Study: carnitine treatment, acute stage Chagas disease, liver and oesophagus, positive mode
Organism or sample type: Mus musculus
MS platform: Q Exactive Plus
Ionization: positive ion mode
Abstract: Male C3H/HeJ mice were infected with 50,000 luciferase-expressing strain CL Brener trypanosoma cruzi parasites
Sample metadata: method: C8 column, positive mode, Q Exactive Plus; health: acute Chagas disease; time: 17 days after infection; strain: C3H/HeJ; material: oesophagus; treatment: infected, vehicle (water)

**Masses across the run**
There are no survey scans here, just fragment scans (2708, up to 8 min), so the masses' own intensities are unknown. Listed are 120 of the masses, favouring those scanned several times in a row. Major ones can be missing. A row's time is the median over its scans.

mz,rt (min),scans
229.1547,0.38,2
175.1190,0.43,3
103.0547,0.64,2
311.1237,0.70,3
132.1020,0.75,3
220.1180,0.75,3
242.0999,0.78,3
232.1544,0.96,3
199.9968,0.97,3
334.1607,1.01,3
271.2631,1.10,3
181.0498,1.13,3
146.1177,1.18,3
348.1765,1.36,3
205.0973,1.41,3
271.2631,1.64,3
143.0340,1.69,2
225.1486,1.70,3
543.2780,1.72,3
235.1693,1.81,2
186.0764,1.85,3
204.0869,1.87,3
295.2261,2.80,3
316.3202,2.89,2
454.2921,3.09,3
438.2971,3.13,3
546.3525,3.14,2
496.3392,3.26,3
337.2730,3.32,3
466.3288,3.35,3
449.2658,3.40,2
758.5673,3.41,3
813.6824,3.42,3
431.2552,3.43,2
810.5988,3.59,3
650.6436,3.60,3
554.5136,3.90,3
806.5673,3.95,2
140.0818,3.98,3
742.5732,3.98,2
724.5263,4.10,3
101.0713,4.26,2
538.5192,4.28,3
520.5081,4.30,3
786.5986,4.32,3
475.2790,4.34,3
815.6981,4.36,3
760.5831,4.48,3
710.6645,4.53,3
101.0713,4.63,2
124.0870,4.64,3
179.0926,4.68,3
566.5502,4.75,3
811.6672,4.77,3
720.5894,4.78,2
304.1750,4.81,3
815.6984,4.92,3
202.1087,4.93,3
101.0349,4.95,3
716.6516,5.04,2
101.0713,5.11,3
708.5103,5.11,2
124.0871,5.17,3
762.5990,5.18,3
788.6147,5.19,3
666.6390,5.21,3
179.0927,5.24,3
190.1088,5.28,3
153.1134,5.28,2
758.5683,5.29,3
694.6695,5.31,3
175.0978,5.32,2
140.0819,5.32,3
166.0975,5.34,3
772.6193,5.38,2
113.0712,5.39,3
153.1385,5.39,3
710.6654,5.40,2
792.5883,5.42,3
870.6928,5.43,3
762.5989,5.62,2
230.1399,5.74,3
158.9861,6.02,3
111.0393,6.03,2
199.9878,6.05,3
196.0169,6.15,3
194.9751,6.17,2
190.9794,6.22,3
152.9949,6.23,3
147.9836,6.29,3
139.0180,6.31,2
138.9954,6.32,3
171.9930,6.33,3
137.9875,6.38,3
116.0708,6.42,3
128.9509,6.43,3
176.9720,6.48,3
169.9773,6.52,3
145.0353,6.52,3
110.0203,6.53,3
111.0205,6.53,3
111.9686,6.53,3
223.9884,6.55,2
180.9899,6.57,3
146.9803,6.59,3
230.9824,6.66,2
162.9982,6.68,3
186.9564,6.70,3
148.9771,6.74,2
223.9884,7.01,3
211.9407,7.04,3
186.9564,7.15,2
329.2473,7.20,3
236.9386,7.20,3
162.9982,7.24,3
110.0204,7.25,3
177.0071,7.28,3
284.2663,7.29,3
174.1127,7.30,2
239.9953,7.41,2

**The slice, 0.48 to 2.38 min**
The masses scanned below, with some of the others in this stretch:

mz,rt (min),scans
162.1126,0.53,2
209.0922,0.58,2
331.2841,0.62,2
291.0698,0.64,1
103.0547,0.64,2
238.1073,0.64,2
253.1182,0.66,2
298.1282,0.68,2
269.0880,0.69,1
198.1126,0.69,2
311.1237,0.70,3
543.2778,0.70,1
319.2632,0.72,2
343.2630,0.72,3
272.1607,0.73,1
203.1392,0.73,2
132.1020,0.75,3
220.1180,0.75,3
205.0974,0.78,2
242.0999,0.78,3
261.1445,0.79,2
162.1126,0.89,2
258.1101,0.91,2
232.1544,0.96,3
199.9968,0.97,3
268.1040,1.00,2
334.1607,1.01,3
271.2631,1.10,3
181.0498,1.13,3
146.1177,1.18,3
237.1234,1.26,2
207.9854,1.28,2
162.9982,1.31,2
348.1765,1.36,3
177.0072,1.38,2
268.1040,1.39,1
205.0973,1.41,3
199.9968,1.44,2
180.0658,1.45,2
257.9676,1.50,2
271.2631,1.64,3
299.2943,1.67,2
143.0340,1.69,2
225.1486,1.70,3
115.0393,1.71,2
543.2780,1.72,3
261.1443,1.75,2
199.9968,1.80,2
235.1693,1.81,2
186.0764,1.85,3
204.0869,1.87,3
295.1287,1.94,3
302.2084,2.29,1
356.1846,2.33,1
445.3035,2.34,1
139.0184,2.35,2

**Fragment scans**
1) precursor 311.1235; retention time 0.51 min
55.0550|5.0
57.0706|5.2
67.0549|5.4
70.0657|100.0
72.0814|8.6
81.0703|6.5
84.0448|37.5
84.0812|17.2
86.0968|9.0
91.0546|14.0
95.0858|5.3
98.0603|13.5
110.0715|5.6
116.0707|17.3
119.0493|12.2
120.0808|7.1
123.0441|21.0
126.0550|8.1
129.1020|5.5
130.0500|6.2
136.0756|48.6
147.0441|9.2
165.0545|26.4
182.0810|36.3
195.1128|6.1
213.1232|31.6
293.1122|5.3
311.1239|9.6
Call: Best structure, with high confidence: Glutamyltyrosine, NC(CCC(=O)NC(Cc1ccc(O)cc1)C(=O)O)C(=O)O (C14H18N2O6, [M+H]+). Confidence 0.92.
Annotated peaks:
  55.0550 C4H7+
  57.0706 C4H9+
  67.0549 C5H7+
  70.0657 C4H8N+
  72.0814 C4H10N+
  81.0703 C6H9+
  84.0448 C4H6NO+
  84.0812 C5H10N+
  86.0968 C5H12N+
  91.0546 C7H7+ benzyl/tropylium
  95.0858 C7H11+
  98.0603 C5H8NO+
  116.0707 C5H10NO2+
  119.0493 C8H7O+
  120.0808 C8H10N+ phenylalanine immonium
  123.0441 C7H7O2+
  126.0550 C6H8NO2+
  129.1020 C6H13N2O+
  130.0500 C5H8NO3+ (piece *C(=O)CCC(N)C(=O)O)
  136.0756 C8H10NO+ tyrosine immonium
  147.0441 C9H7O2+
  165.0545 C9H9O3+ (piece *C(Cc1ccc(O)cc1)C(=O)O)
  182.0810 C9H12NO3+ (piece *NC(Cc1ccc(O)cc1)C(=O)O)
  195.1128 C10H15N2O2+
  213.1232 C10H17N2O3+
  311.1239 C14H19N2O6+ (precursor)
Chance of each structure for C14H18N2O6 [M+H]+:
  Glutamyltyrosine, NC(CCC(=O)NC(Cc1ccc(O)cc1)C(=O)O)C(=O)O, p=0.92
  other, p=0.08

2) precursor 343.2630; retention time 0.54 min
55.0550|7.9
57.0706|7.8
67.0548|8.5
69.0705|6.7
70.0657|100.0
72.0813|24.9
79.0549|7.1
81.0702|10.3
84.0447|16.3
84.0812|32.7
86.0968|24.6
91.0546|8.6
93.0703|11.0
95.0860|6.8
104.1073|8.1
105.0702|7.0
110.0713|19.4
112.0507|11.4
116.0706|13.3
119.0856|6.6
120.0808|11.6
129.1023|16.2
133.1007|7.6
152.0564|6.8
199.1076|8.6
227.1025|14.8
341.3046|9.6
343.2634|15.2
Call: Small ions: 120.0808 C8H10N+, 119.0856 C9H11+, 116.0706 C5H10NO2+, 112.0507 C4H6N3O+, 110.0713 C5H8N3+, 105.0702 C8H9+, 104.1073 C5H14NO+, 95.0860 C7H11+, 93.0703 C7H9+, 91.0546 C7H7+, 86.0968 C5H12N+, 84.0812 C5H10N+, 84.0447 C4H6NO+, 81.0702 C6H9+, 79.0549 C6H7+, 72.0813 C4H10N+, 70.0657 C4H8N+, 69.0705 C5H9+, 67.0548 C5H7+, 57.0706 C4H9+, 55.0550 C4H7+. Often a marker: 110.0713 (histidine immonium), 86.0968 (leucine or isoleucine immonium), 84.0812 (lysine or pipecolate immonium); isomers are possible. Formula: undetermined. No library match.

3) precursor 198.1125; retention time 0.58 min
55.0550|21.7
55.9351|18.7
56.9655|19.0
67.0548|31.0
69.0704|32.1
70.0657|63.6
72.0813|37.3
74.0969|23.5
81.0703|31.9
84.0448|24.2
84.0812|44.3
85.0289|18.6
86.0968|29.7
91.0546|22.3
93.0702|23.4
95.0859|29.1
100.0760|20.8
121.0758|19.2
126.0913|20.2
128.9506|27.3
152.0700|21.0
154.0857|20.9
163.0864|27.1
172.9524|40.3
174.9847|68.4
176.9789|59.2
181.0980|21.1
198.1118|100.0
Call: The ion is C10H16NO3+. Confidence 0.92.
Annotated peaks:
  55.0550 C4H7+
  67.0548 C5H7+
  69.0704 C5H9+
  70.0657 C4H8N+
  72.0813 C4H10N+
  74.0969 C4H12N+
  81.0703 C6H9+
  84.0448 C4H6NO+
  84.0812 C5H10N+
  85.0289 C4H5O2+
  86.0968 C5H12N+
  91.0546 C7H7+
  93.0702 C7H9+
  95.0859 C7H11+
  100.0760 C5H10NO+
  126.0913 C7H12NO+
  152.0700 C8H10NO2+
  154.0857 C8H12NO2+
  198.1118 C10H16NO3+ (precursor)
Chance of each structure for C10H12O3 [M+NH4]+:
  Coniferyl alcohol, COc1cc(C=CCO)ccc1O, p=0.11
  other, p=0.89

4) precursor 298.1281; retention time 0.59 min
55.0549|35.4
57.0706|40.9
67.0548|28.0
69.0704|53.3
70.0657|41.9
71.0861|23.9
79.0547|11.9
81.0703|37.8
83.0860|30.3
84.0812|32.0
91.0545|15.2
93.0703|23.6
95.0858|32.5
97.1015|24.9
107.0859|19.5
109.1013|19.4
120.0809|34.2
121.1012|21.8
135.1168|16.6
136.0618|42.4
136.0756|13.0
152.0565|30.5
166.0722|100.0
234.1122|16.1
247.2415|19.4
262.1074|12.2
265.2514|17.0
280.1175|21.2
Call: Ion C14H20NO6+, likely [M+H]+ of C14H19NO6; structure open. A better scan would help confirm this. Confidence 0.90.
Annotated peaks:
  55.0549 C4H7+
  57.0706 C4H9+
  67.0548 C5H7+
  69.0704 C5H9+
  70.0657 C4H8N+
  71.0861 C5H11+
  79.0547 C6H7+
  81.0703 C6H9+
  83.0860 C6H11+
  84.0812 C5H10N+
  91.0545 C7H7+
  93.0703 C7H9+
  95.0858 C7H11+
  97.1015 C7H13+
  107.0859 C8H11+
  109.1013 C8H13+
  120.0809 C8H10N+
  121.1012 C9H13+
  135.1168 C10H15+
  136.0756 C8H10NO+
  152.0565 C4H10NO5+
  166.0722 C5H12NO5+
  234.1122 C13H16NO3+
  262.1074 C14H16NO4+
  280.1175 C14H18NO5+
Chance of each structure for C14H19NO6 [M+H]+:
  O=C(O)C(Cc1ccccc1)NCC(=O)C(O)C(O)CO, p=0.16
  O=C(O)C(Cc1ccccc1)NCC1(O)OCC(O)C1O, p=0.12
  other, p=0.72

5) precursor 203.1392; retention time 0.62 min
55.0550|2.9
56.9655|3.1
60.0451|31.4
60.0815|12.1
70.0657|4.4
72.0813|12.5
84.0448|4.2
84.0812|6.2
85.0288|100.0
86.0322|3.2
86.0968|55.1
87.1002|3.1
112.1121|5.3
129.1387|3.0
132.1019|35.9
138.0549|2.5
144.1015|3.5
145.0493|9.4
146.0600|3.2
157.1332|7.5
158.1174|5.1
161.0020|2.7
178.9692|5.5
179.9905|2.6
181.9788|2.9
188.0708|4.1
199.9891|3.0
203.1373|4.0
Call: The ion is C9H19N2O3+. Confidence 0.96.
Annotated peaks:
  60.0451 C2H6NO+
  60.0815 C3H10N+
  70.0657 C4H8N+
  72.0813 C4H10N+
  84.0448 C4H6NO+
  84.0812 C5H10N+
  85.0288 C4H5O2+
  86.0968 C5H12N+
  112.1121 C7H14N+
  132.1019 C6H14NO2+
  157.1332 C8H17N2O+
  158.1174 C8H16NO2+
  203.1373 C9H19N2O3+ (precursor)

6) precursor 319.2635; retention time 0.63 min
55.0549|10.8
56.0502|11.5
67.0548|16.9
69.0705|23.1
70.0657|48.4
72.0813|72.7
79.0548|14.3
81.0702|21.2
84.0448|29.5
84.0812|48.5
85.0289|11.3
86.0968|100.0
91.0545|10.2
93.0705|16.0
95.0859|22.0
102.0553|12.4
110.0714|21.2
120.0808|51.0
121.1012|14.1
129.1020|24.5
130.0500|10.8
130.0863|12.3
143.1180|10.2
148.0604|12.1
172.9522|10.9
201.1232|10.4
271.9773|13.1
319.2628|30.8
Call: Small ions: 121.1012 C9H13+, 110.0714 C5H8N3+, 102.0553 C4H8NO2+, 95.0859 C7H11+, 93.0705 C7H9+, 91.0545 C7H7+, 86.0968 C5H12N+, 85.0289 C4H5O2+, 84.0812 C5H10N+, 84.0448 C4H6NO+, 81.0702 C6H9+, 79.0548 C6H7+, 72.0813 C4H10N+, 70.0657 C4H8N+, 69.0705 C5H9+, 67.0548 C5H7+, 56.0502 C3H6N+, 55.0549 C4H7+. Often a marker: 110.0714 (histidine immonium), 86.0968 (leucine or isoleucine immonium), 84.0812 (lysine or pipecolate immonium); isomers are possible. Formula: undetermined. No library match.

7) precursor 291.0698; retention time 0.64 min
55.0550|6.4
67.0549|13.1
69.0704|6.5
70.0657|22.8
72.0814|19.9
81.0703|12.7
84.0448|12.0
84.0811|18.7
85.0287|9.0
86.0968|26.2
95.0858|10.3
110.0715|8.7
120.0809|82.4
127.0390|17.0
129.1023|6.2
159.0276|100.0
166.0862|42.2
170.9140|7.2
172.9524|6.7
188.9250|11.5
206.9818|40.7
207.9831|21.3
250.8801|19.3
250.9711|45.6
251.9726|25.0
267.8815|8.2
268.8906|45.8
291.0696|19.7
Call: [M+Na]+ of C10H12N4O5; a weak lead is Inosine, O=c1nc[nH]c2c1ncn2C1OC(CO)C(O)C1O or something close to it. A better scan would help confirm this. Confidence 0.60.
Annotated peaks:
  55.0550 C4H7+
  67.0549 C5H7+
  69.0704 C5H9+
  70.0657 C4H8N+
  72.0814 C4H10N+
  81.0703 C6H9+
  84.0448 C4H6NO+
  84.0811 C5H10N+
  85.0287 C4H5O2+
  95.0858 C7H11+
  110.0715 C5H8N3+
  120.0809 C8H10N+
  127.0390 C6H7O3+
  159.0276 C5H4N4NaO+
  166.0862 C9H12NO2+
  291.0696 C10H12N4NaO5+ (precursor)
Chance of each structure for C10H12N4O5 [M+Na]+:
  Inosine, O=c1nc[nH]c2c1ncn2C1OC(CO)C(O)C1O, p=0.47
  O=C1N=CN=C2C1C=NN2C1OC(CO)C(O)C1O, p=0.03
  other, p=0.50

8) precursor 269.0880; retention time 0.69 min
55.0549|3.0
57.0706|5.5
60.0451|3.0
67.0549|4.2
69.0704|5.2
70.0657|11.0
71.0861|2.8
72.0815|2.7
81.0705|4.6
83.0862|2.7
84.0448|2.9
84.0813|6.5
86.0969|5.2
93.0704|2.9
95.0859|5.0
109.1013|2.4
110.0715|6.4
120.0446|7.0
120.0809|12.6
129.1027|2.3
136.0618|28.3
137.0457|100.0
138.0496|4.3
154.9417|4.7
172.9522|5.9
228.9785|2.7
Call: Appears at about the same time as scan 7, and the two masses fit one molecule, C10H12N4O5, as [M+Na]+ there and [M+H]+ here. That would make the ion C10H13N4O5+.
Annotated peaks:
  57.0706 C4H9+
  67.0549 C5H7+
  69.0704 C5H9+
  70.0657 C4H8N+
  81.0705 C6H9+
  84.0813 C5H10N+
  95.0859 C7H11+
  110.0715 C5H8N3+
  120.0446 C7H6NO+
  120.0809 C8H10N+
  137.0457 C5H5N4O+
Chance of each structure for C10H12N4O5 [M+H]+:
  Inosine, O=c1nc[nH]c2c1ncn2C1OC(CO)C(O)C1O, p=0.48
  Allopurinol riboside, OCC1OC(n2ncc3c(O)ncnc32)C(O)C1O, p=0.12
  other, p=0.40

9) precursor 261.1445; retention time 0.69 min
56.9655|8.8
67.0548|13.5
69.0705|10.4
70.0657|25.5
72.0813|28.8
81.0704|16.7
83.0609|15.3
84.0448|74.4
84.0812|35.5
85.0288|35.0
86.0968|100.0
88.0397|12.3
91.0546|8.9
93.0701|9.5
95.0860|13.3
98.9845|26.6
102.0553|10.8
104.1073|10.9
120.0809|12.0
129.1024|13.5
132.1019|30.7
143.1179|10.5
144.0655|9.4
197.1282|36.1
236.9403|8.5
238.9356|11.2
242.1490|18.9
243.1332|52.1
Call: Ion C11H21N2O5+, likely [M+H]+ of C11H20N2O5; structure open. Confidence 0.95.
Annotated peaks:
  67.0548 C5H7+
  69.0705 C5H9+
  70.0657 C4H8N+
  72.0813 C4H10N+
  81.0704 C6H9+
  83.0609 C4H7N2+
  84.0448 C4H6NO+
  84.0812 C5H10N+
  85.0288 C4H5O2+
  86.0968 C5H12N+
  88.0397 C3H6NO2+
  91.0546 C7H7+
  93.0701 C7H9+
  95.0860 C7H11+
  102.0553 C4H8NO2+
  104.1073 C5H14NO+
  120.0809 C8H10N+
  129.1024 C6H13N2O+
  132.1019 C6H14NO2+
  143.1179 C7H15N2O+
  144.0655 C6H10NO3+
  197.1282 C10H17N2O2+
Chance of each structure for C11H20N2O5 [M+H]+:
  Glu-Leu, CC(C)CC(NC(=O)C(N)CCC(=O)O)C(=O)O, p=0.06
  glutamylisoleucine, CCC(C)C(NC(=O)C(N)CCC(=O)O)C(=O)O, p=0.05
  Leu-Glu, CC(C)CC(N)C(=O)NC(CCC(=O)O)C(=O)O, p=0.04
  other, p=0.85

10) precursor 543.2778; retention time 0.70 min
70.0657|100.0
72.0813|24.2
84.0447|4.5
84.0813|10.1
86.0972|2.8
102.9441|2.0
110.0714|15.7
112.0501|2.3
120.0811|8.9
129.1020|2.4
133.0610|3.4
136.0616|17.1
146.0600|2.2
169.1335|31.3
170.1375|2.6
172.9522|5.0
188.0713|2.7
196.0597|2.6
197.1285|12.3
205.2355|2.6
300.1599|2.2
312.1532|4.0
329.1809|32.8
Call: Ion C23H39N6O9+, likely [M+H]+ of C23H38N6O9; structure open. Confidence 0.95. Class: Polypeptides.
Annotated peaks:
  70.0657 C4H8N+
  72.0813 C4H10N+
  84.0447 C4H6NO+
  84.0813 C5H10N+
  110.0714 C5H8N3+
  120.0811 C8H10N+
  169.1335 C9H17N2O+
  197.1285 C10H17N2O2+
  329.1809 C13H29O9+
Chance of each structure for C23H38N6O9 [M+H]+:
  CC(C)C(N)C(=O)NC(CC(=O)O)C(=O)N1CCCC1C(=O)NC(C(=O)NC(CC(N)=O)C(=O)O)C(C)C (in silico), p=0.20
  other, p=0.80

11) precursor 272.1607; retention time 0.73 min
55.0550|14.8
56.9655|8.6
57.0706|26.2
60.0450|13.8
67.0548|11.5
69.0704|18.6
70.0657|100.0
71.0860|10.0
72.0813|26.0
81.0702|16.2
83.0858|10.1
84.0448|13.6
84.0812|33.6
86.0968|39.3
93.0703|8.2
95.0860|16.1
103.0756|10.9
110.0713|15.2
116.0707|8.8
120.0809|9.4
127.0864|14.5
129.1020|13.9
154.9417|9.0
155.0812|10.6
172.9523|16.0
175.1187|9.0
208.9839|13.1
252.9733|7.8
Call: Ion C12H22N3O4+, likely [M+H]+ of C12H21N3O4; structure open. Confidence 0.91.
Annotated peaks:
  55.0550 C4H7+
  57.0706 C4H9+
  60.0450 C2H6NO+
  67.0548 C5H7+
  69.0704 C5H9+
  70.0657 C4H8N+
  71.0860 C5H11+
  72.0813 C4H10N+
  81.0702 C6H9+
  83.0858 C6H11+
  84.0448 C4H6NO+
  84.0812 C5H10N+
  86.0968 C5H12N+
  93.0703 C7H9+
  95.0860 C7H11+
  103.0756 C5H11O2+
  110.0713 C5H8N3+
  116.0707 C5H10NO2+
  120.0809 C8H10N+
  127.0864 C6H11N2O+
  129.1020 C6H13N2O+
  155.0812 C7H11N2O2+
Chance of each structure for C12H21N3O4 [M+H]+:
  Gly-Val-Pro, CC(C)C(NC(=O)CN)C(=O)N1CCCC1C(=O)O, p=0.26
  other, p=0.74

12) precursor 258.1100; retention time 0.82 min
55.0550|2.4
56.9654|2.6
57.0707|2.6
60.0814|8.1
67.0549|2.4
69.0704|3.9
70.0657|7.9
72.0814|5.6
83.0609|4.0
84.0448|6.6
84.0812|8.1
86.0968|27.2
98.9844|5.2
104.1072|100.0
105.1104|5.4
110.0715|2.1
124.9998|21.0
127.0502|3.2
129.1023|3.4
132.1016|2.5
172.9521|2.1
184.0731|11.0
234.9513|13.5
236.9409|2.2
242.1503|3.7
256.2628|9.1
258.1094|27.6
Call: Tentative: Glycero-3-phosphocholine (C8H20NO6P, [M+H]+), C(COP(=O)([O-])OCC(O)CO)[N+](C)(C)C, or a close isomer.
Annotated peaks:
  60.0814 C3H10N+
  86.0968 C5H12N+
  98.9844 H4O4P+
  104.1072 C5H14NO+
  124.9998 C2H6O4P+
  184.0731 C5H15NO4P+
  258.1094 C8H21NO6P+ (precursor)

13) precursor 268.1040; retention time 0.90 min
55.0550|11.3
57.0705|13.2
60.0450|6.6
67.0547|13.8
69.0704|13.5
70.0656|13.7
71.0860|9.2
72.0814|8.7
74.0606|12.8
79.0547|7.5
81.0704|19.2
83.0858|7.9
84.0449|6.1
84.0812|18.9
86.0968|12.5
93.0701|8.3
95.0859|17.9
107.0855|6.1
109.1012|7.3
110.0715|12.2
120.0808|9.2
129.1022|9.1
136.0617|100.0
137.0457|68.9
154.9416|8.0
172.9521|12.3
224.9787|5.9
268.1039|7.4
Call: Best ion formula, uncertain: C10H14N5O4+. Confidence 0.66.
Annotated peaks:
  55.0550 C4H7+
  57.0705 C4H9+
  60.0450 C2H6NO+
  67.0547 C5H7+
  69.0704 C5H9+
  70.0656 C4H8N+
  71.0860 C5H11+
  72.0814 C4H10N+
  74.0606 C3H8NO+
  79.0547 C6H7+
  81.0704 C6H9+
  83.0858 C6H11+
  84.0449 C4H6NO+
  84.0812 C5H10N+
  93.0701 C7H9+
  95.0859 C7H11+
  110.0715 C5H8N3+
  120.0808 C8H10N+
  136.0617 C5H6N5+
  137.0457 C5H5N4O+
  268.1039 C10H14N5O4+ (precursor)
Chance of each structure for C10H13N5O4 [M+H]+:
  Adenosine, Nc1ncnc2c1ncn2C1OC(CO)C(O)C1O, p=0.38
  2-(hydroxymethyl)-5-(2-imino-1H-purin-9-yl)oxolane-3,4-diol, N=c1nc2c(c[nH]1)ncn2C1OC(CO)C(O)C1O, p=0.03
  other, p=0.59

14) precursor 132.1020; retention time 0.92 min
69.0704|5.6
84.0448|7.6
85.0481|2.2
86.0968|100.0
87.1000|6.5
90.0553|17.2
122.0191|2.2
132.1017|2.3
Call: Ion C6H14NO2+, likely [M+H]+ of C6H13NO2; structure open. Confidence 0.99. Class: Carboxylic acids and derivatives.
Annotated peaks:
  69.0704 C5H9+
  84.0448 C4H6NO+
  86.0968 C5H12N+
  90.0553 C3H8NO2+
  132.1017 C6H14NO2+ (precursor)
Chance of each structure for C6H13NO2 [M+H]+:
  Leucine, CC(C)CC(N)C(=O)O, p=0.47
  Isoleucine, CCC(C)C(N)C(=O)O, p=0.05
  other, p=0.48

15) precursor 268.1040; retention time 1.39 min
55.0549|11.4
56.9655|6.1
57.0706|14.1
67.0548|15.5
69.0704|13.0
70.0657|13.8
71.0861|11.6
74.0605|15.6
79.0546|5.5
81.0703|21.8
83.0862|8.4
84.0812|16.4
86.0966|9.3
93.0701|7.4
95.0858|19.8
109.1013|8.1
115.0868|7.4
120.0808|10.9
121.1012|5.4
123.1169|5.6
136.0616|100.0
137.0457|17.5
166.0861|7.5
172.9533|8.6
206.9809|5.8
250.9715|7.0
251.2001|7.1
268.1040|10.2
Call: Best ion formula, uncertain: C10H14N5O4+. Confidence 0.84.
Annotated peaks:
  55.0549 C4H7+
  57.0706 C4H9+
  67.0548 C5H7+
  69.0704 C5H9+
  70.0657 C4H8N+
  71.0861 C5H11+
  74.0605 C3H8NO+
  79.0546 C6H7+
  81.0703 C6H9+
  83.0862 C6H11+
  84.0812 C5H10N+
  93.0701 C7H9+
  95.0858 C7H11+
  115.0868 C5H11N2O+
  120.0808 C8H10N+
  136.0616 C5H6N5+
  137.0457 C5H5N4O+
  268.1040 C10H14N5O4+ (precursor)
Chance of each structure for C10H13N5O4 [M+H]+:
  Adenosine, Nc1ncnc2c1ncn2C1OC(CO)C(O)C1O, p=0.28
  2-(hydroxymethyl)-5-(2-imino-1H-purin-9-yl)oxolane-3,4-diol, N=c1nc2c(c[nH]1)ncn2C1OC(CO)C(O)C1O, p=0.06
  Nc1nncc2c1ncn2C1OC(CO)C(O)C1O, p=0.03
  other, p=0.63

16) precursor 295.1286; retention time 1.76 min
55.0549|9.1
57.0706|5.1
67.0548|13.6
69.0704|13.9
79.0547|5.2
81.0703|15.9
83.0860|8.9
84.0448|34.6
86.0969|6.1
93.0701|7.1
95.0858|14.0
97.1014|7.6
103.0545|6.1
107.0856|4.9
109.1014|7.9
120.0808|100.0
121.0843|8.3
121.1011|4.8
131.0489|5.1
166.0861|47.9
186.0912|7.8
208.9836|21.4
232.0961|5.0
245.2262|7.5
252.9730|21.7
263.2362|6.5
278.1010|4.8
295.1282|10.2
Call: Best structure, with high confidence: Glutamylphenylalanine, NC(CCC(=O)NC(Cc1ccccc1)C(=O)O)C(=O)O (C14H18N2O5, [M+H]+). Confidence 1.00.
Annotated peaks:
  55.0549 C4H7+
  57.0706 C4H9+
  67.0548 C5H7+
  69.0704 C5H9+
  79.0547 C6H7+ (piece *c1ccccc1)
  81.0703 C6H9+
  83.0860 C6H11+
  84.0448 C4H6NO+
  86.0969 C5H12N+
  93.0701 C7H9+ (piece *Cc1ccccc1)
  95.0858 C7H11+
  97.1014 C7H13+
  103.0545 C8H7+
  107.0856 C8H11+
  109.1014 C8H13+
  120.0808 C8H10N+ phenylalanine immonium
  121.1011 C9H13+
  131.0489 C9H7O+
  166.0861 C9H12NO2+ (piece *NC(Cc1ccccc1)C(=O)O)
  186.0912 C12H12NO+
  295.1282 C14H19N2O5+ (precursor)
Chance of each structure for C14H18N2O5 [M+H]+:
  Glutamylphenylalanine, NC(CCC(=O)NC(Cc1ccccc1)C(=O)O)C(=O)O, p=1.00
  other, p=0.00

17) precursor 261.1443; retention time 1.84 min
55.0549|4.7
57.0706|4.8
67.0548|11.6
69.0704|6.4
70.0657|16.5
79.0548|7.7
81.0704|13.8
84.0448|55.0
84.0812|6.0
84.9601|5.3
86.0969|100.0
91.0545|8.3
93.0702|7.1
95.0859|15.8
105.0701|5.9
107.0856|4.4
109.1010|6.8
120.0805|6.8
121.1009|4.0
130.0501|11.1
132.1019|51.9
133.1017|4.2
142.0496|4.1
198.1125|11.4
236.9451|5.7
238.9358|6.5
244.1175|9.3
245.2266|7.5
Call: Level 3: C11H20N2O5 | [M+H]+ | gamma-Glutamylleucine or isomer | CC(C)CC(NC(=O)CCC(N)C(=O)O)C(=O)O.
Annotated peaks:
  84.0448 C4H6NO+
  86.0969 C5H12N+
  130.0501 C5H8NO3+
  132.1019 C6H14NO2+
  142.0496 C6H8NO3+
  198.1125 C10H16NO3+
  244.1175 C11H18NO5+

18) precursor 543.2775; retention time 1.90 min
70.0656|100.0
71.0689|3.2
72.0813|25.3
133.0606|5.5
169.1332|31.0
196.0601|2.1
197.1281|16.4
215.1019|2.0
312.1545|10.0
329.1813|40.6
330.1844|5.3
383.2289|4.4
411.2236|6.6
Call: Ion C23H39N6O9+, likely [M+H]+ of C23H38N6O9; structure open. Confidence 0.99.
Annotated peaks:
  70.0656 C4H8N+
  72.0813 C4H10N+
  133.0606 C4H9N2O3+
  169.1332 C9H17N2O+
  197.1281 C10H17N2O2+
  411.2236 C19H31N4O6+
Chance of each structure for C23H38N6O9 [M+H]+:
  CC(C)C(N)C(=O)NC(CC(=O)O)C(=O)N1CCCC1C(=O)NC(C(=O)NC(CC(N)=O)C(=O)O)C(C)C (in silico), p=0.20
  other, p=0.80

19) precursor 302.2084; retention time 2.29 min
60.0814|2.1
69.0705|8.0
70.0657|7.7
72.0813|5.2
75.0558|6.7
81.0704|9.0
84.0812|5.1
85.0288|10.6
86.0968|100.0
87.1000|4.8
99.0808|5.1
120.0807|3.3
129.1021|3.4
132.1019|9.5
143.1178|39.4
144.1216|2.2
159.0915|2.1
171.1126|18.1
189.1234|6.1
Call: Ion C14H28N3O4+, likely [M+H]+ of C14H27N3O4; structure open. Confidence 0.96.
Annotated peaks:
  69.0705 C5H9+
  70.0657 C4H8N+
  72.0813 C4H10N+
  75.0558 C2H7N2O+
  81.0704 C6H9+
  84.0812 C5H10N+
  85.0288 C4H5O2+
  86.0968 C5H12N+
  99.0808 C6H11O+
  132.1019 C6H14NO2+
  143.1178 C7H15N2O+
  171.1126 C8H15N2O2+
  189.1234 C8H17N2O3+
Chance of each structure for C14H27N3O4 [M+H]+:
  Gly-Ile-Ile, CCC(C)C(NC(=O)C(NC(=O)CN)C(C)CC)C(=O)O, p=0.17
  Gly-Leu-Ile, CCC(C)C(NC(=O)C(CC(C)C)NC(=O)CN)C(=O)O, p=0.05
  Gly-Ile-Leu, CCC(C)C(NC(=O)CN)C(=O)NC(CC(C)C)C(=O)O, p=0.04
  other, p=0.74

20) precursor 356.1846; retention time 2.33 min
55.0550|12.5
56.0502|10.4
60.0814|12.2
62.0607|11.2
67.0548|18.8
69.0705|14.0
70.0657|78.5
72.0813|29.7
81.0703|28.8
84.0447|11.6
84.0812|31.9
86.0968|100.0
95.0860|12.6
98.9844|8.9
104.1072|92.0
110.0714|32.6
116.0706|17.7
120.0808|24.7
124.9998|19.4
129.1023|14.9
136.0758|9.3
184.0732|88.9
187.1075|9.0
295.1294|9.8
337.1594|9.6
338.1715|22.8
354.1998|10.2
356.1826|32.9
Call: Precursor ion composition C21H26NO4+; no structure assigned.
Annotated peaks:
  55.0550 C4H7+
  56.0502 C3H6N+
  60.0814 C3H10N+
  62.0607 C2H8NO+
  67.0548 C5H7+
  69.0705 C5H9+
  70.0657 C4H8N+
  72.0813 C4H10N+
  81.0703 C6H9+
  84.0447 C4H6NO+
  84.0812 C5H10N+
  86.0968 C5H12N+
  95.0860 C7H11+
  104.1072 C5H14NO+
  116.0706 C5H10NO2+
  120.0808 C8H10N+
  136.0758 C8H10NO+
  356.1826 C21H26NO4+ (precursor)

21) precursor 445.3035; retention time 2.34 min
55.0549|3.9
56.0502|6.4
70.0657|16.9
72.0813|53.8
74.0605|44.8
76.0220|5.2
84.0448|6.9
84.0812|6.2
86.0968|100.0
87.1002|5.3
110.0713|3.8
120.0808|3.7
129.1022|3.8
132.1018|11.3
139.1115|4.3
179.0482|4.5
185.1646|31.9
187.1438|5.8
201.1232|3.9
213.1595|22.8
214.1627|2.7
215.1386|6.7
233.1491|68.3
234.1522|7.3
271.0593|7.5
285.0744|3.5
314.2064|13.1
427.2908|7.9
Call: Ion C21H41N4O6+, likely [M+H]+ of C21H40N4O6; structure open. Confidence 0.98.
Annotated peaks:
  56.0502 C3H6N+
  70.0657 C4H8N+
  72.0813 C4H10N+
  74.0605 C3H8NO+
  84.0448 C4H6NO+
  84.0812 C5H10N+
  86.0968 C5H12N+
  132.1018 C6H14NO2+
  139.1115 C9H15O+
  185.1646 C10H21N2O+
  187.1438 C9H19N2O2+
  213.1595 C11H21N2O2+
  215.1386 C10H19N2O3+
  233.1491 C10H21N2O4+
  427.2908 C21H39N4O5+

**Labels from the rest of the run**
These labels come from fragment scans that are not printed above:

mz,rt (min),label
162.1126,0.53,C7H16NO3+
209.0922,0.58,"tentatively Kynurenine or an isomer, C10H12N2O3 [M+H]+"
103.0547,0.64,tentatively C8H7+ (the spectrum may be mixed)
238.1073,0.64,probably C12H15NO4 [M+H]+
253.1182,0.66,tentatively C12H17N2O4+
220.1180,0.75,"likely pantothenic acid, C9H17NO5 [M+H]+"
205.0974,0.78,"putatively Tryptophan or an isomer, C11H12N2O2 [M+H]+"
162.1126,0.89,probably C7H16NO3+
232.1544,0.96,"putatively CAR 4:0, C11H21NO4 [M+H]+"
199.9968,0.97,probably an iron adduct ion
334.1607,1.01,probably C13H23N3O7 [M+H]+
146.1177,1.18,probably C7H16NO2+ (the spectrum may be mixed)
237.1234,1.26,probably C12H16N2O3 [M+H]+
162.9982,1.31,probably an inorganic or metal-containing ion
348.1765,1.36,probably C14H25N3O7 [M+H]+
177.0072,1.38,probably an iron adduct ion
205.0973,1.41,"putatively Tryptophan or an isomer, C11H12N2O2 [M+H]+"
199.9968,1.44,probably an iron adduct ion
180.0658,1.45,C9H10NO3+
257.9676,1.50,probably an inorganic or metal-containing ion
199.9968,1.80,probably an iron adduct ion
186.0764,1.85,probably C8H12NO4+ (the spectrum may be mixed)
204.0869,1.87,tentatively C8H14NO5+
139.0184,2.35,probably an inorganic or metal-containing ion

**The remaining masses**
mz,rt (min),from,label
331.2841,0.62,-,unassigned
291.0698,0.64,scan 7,"tentatively Inosine or an isomer, C10H12N4O5 [M+Na]+"
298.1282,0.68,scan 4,probably C14H19NO6 [M+H]+
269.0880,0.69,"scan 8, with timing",probably [M+H]+ of the molecule that gives 291.0698 (tentatively Inosine or an isomer)
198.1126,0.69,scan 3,C10H16NO3+
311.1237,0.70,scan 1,"Glutamyltyrosine, C14H18N2O6 [M+H]+"
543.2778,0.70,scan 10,probably C23H38N6O9 [M+H]+
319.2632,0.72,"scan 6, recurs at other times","unassigned (perhaps background, or a peak's tail)"
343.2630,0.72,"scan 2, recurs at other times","unassigned (perhaps background, or a peak's tail)"
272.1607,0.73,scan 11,probably C12H21N3O4 [M+H]+
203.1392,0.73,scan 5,C9H19N2O3+
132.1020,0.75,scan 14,probably C6H13NO2 [M+H]+
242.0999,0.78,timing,probably [M+Na]+ of the molecule that gives 220.1180 (likely pantothenic acid)
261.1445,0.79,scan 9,probably C11H20N2O5 [M+H]+
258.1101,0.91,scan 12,"tentatively Glycero-3-phosphocholine or an isomer, C8H20NO6P [M+H]+"
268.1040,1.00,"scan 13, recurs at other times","tentatively C10H14N5O4+ (perhaps background, or a peak's tail)"
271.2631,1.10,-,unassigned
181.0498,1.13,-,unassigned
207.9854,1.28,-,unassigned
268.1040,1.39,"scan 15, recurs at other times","tentatively C10H14N5O4+ (perhaps background, or a peak's tail)"
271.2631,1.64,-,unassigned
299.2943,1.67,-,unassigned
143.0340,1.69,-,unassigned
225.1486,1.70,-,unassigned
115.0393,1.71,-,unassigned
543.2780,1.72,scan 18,probably C23H38N6O9 [M+H]+
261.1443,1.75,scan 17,"tentatively gamma-Glutamylleucine or an isomer, C11H20N2O5 [M+H]+"
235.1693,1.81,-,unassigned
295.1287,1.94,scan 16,"Glutamylphenylalanine, C14H18N2O5 [M+H]+"
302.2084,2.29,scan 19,probably C14H27N3O4 [M+H]+
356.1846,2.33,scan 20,C21H26NO4+
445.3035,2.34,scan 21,probably C21H40N4O6 [M+H]+

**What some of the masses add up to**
- At 0.64 min, 2 masses probably come from one molecule, tentatively Inosine or an isomer (C10H12N4O5): 291.0698 [M+Na]+ and 269.0880 [M+H]+.
- At 0.75 min, 2 masses probably come from one molecule, likely pantothenic acid (C9H17NO5): 220.1180 [M+H]+ and 242.0999 [M+Na]+.